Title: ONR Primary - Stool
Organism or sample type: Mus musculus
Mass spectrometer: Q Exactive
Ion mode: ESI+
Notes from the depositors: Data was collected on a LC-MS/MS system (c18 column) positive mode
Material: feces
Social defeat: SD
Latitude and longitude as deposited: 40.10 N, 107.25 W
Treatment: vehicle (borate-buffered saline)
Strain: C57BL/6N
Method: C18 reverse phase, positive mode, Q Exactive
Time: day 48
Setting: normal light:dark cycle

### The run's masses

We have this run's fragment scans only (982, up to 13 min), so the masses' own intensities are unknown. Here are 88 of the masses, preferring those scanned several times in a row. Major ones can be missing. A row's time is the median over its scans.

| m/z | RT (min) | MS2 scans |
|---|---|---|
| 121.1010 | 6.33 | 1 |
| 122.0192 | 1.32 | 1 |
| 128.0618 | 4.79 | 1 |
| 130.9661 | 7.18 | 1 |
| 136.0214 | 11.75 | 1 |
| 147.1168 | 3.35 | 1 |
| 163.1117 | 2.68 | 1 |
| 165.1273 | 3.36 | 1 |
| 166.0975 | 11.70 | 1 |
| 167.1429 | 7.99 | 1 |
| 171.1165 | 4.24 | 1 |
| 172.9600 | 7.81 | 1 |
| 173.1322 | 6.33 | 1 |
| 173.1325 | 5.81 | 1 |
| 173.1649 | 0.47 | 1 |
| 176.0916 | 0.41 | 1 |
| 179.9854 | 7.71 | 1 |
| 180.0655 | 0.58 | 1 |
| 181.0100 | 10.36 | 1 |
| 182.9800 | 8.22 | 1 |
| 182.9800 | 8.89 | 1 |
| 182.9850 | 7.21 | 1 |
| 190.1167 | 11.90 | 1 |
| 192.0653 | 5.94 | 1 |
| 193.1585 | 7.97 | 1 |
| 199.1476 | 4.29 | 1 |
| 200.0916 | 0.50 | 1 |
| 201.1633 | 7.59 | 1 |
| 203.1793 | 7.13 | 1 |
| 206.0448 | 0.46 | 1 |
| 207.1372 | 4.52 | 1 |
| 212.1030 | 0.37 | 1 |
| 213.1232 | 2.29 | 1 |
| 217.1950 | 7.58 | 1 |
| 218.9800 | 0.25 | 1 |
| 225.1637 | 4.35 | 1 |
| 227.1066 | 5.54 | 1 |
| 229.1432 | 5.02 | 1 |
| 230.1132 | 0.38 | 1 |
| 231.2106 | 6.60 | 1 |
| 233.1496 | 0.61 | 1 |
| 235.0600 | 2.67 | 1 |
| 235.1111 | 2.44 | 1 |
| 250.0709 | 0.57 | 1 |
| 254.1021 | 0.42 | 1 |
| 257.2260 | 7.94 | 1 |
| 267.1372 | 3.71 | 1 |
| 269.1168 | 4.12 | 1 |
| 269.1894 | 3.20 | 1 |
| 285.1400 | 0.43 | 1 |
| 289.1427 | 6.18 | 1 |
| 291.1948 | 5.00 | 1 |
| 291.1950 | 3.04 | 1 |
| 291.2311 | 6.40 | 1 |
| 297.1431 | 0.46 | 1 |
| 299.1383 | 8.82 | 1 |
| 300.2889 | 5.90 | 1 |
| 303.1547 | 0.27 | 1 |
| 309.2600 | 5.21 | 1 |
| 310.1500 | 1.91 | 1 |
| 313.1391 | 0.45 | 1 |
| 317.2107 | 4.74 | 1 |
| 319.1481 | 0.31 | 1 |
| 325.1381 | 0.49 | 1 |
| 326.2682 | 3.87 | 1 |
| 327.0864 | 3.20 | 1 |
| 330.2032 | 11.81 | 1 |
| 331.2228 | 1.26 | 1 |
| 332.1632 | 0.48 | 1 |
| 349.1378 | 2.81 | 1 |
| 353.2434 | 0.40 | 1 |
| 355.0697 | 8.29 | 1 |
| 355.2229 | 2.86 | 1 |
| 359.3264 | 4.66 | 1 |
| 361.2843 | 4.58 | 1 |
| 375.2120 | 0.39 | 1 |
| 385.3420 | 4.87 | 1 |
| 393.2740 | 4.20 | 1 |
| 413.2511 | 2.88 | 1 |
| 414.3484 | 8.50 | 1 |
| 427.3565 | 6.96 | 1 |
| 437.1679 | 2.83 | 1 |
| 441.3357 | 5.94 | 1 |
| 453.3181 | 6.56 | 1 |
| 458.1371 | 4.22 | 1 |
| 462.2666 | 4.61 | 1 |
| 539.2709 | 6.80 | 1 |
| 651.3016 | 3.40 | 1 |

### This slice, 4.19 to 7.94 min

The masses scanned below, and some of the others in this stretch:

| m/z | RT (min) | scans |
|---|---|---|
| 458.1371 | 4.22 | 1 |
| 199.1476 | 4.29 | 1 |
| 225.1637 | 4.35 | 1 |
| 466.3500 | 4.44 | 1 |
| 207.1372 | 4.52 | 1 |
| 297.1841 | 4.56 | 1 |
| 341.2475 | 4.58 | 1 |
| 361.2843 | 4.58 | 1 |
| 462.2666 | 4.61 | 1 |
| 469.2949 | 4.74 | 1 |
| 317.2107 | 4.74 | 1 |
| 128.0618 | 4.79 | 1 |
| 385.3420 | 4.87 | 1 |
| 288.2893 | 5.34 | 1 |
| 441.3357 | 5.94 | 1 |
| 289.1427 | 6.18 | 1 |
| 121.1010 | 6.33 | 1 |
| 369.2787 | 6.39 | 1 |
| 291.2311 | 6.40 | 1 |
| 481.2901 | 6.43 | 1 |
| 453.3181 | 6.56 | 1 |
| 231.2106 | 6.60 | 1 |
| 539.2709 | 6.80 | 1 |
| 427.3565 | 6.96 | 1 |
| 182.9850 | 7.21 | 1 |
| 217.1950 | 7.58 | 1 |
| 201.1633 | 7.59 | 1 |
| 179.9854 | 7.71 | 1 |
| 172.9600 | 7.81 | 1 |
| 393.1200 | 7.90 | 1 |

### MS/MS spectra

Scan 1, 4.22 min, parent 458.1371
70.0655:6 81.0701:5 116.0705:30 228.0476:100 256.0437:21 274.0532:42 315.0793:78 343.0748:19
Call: Best ion formula, uncertain: C22H24N3O6S+. Likely class: Carboxylic acids and derivatives.
Chance of each structure for C22H23N3O6S [M+H]+:
O=C(NC(CO)C(=O)N1CCCC1C(=O)O)C1CSC(c2ccc3ccccc3c2O)=N1 (in silico) (0.16)
none of these (0.84)
Fragment ions:
343.0748 C17H15N2O4S+ (loss of C5H9NO2)
315.0793 C16H15N2O3S+ (loss of C6H9NO3)
274.0532 C14H12NO3S+ (loss of C8H12N2O3)
256.0437 C14H10NO2S+
228.0476 C13H10NOS+
116.0705 C5H10NO2+
81.0701 C6H9+
70.0655 C4H8N+

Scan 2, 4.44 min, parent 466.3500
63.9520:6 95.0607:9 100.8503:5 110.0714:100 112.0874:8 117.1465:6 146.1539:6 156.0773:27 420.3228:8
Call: Small ions: 146.1539 C8H20NO+, 110.0714 C5H8N3+, 95.0607 C5H7N2+.

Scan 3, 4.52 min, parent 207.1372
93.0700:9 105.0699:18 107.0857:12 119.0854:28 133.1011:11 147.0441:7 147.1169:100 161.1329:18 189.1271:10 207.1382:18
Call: Composition C13H19O2+; not identified further.
Fragment ions:
207.1382 C13H19O2+ (precursor)
189.1271 C13H17O+ (loss of H2O)
161.1329 C12H17+ (loss of CH2O2)
147.1169 C11H15+ (loss of C2H4O2)
133.1011 C10H13+ (loss of C3H6O2)
119.0854 C9H11+ (loss of C4H8O2)
107.0857 C8H11+ (loss of C5H8O2)
105.0699 C8H9+ (loss of C5H10O2)
93.0700 C7H9+ (loss of C6H10O2)

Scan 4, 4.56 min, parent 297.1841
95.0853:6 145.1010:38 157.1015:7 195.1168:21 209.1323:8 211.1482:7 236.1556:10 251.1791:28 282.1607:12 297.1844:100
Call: Composition C20H25O2+; not identified further.
Fragment ions:
297.1844 C20H25O2+ (precursor)
282.1607 C19H22O2+•
251.1791 C19H23+ (loss of CH2O2)
236.1556 C18H20+•
211.1482 C16H19+ (loss of C4H6O2)
209.1323 C16H17+ (loss of C4H8O2)
195.1168 C15H15+ (loss of C5H10O2)
157.1015 C12H13+ (loss of C8H12O2)
145.1010 C11H13+ (loss of C9H12O2)
95.0853 C7H11+

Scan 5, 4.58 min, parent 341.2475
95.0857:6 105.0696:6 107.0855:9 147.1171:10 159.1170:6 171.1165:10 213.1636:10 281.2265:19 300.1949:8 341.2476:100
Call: Composition C23H33O2+; not identified further. Likely class: Steroids and steroid derivatives.
Chance of each structure:
C=CC1=CCC2C3CC=C4CC(OC(C)=O)CCC4(C)C3CCC12C as [M+H]+ (0.07)
C#CC1(OC(C)=O)CCC2C3CCC4CC=CCC4(C)C3CCC21C as [M+H]+ (0.05)
CC(=O)OC1CCC2(C)C(CC=C3C2CCC2(C)C(C(C)=O)CCC32)C1 as [M+H-H2O]+ (0.03)
none of these (0.85)
Fragment ions:
341.2476 C23H33O2+ (precursor)
281.2265 C21H29+ (loss of C2H4O2)
213.1636 C16H21+ (loss of C7H12O2)
171.1165 C13H15+ (loss of C10H18O2)
159.1170 C12H15+ (loss of C11H18O2)
147.1171 C11H15+ (loss of C12H18O2)
107.0855 C8H11+
105.0696 C8H9+
95.0857 C7H11+

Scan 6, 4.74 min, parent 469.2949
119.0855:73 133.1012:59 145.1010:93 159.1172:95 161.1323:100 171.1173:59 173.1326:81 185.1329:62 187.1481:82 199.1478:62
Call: Formula candidates: C29H41O5+ 0.88. If C29H41O5+: assigned ions: 199.1478 C15H19+, 187.1481 C14H19+, 185.1329 C14H17+, 173.1326 C13H17+, 171.1173 C13H15+, 161.1323 C12H17+, 159.1172 C12H15+, 145.1010 C11H13+, 133.1012 C10H13+, 119.0855 C9H11+.

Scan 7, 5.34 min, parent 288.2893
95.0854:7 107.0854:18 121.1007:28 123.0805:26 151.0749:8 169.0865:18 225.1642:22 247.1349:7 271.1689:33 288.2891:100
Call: Composition C17H38NO2+; not identified further.

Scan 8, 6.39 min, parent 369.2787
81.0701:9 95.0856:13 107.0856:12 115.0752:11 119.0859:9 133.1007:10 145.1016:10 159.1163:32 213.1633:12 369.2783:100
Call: Likely formula C25H40O4 ([M+H-2H2O]+, ion C25H37O2+). Likely class: Steroids and steroid derivatives.
Fragment ions:
369.2783 C25H37O2+ (precursor)
213.1633 C16H21+ (loss of C9H16O2)
159.1163 C12H15+
145.1016 C11H13+
133.1007 C10H13+
119.0859 C9H11+
115.0752 C6H11O2+
107.0856 C8H11+
95.0856 C7H11+
81.0701 C6H9+

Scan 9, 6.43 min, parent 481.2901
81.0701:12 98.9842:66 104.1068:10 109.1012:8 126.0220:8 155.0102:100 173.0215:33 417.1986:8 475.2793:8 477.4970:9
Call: Tentatively the lipid LPG O-17:2 (C23H45O8P, [M+H]+).
Fragment ions:
173.0215 C3H10O6P+
155.0102 C3H8O5P+
109.1012 C8H13+
98.9842 H4O4P+
81.0701 C6H9+

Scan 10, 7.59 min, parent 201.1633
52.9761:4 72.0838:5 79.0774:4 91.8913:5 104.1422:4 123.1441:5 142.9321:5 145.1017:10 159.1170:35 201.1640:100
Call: Best ion formula, uncertain: C15H21+.
Fragment ions:
201.1640 C15H21+ (precursor)
159.1170 C12H15+ (loss of C3H6)
145.1017 C11H13+ (loss of C4H8)

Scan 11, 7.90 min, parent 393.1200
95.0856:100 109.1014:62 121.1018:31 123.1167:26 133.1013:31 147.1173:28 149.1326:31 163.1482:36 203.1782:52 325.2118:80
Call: Small ions: 163.1482 C12H19+, 149.1326 C11H17+, 147.1173 C11H15+, 133.1013 C10H13+, 123.1167 C9H15+, 109.1014 C8H13+, 95.0856 C7H11+.

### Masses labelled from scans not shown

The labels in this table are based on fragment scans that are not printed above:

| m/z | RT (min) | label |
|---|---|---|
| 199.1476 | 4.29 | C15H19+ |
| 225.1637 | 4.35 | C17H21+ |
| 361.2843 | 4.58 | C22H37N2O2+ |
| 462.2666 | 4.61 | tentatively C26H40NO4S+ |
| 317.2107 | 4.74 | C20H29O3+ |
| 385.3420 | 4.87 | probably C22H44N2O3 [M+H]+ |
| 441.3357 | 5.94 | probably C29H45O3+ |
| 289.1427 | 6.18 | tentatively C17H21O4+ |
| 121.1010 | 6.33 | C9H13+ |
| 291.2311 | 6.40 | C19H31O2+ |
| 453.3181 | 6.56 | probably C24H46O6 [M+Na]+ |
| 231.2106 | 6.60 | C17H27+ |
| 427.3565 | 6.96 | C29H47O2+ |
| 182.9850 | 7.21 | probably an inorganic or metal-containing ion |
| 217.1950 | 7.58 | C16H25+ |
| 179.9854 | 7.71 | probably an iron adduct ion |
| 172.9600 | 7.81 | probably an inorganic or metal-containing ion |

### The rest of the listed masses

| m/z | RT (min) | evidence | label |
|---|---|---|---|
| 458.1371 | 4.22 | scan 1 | tentatively C22H24N3O6S+ |
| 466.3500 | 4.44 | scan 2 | no label |
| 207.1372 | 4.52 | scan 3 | C13H19O2+ |
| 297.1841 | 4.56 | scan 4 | C20H25O2+ |
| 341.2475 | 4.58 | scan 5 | C23H33O2+ |
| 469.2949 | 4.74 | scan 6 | no label |
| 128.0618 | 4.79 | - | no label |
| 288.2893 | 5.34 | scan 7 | probably C17H38NO2+ |
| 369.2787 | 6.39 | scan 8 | probably C25H40O4 [M+H-2H2O]+ |
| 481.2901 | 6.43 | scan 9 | tentatively LPG O-17:2, C23H45O8P [M+H]+ |
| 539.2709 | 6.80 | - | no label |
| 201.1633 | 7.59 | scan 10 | tentatively C15H21+ |
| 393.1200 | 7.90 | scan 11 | no label |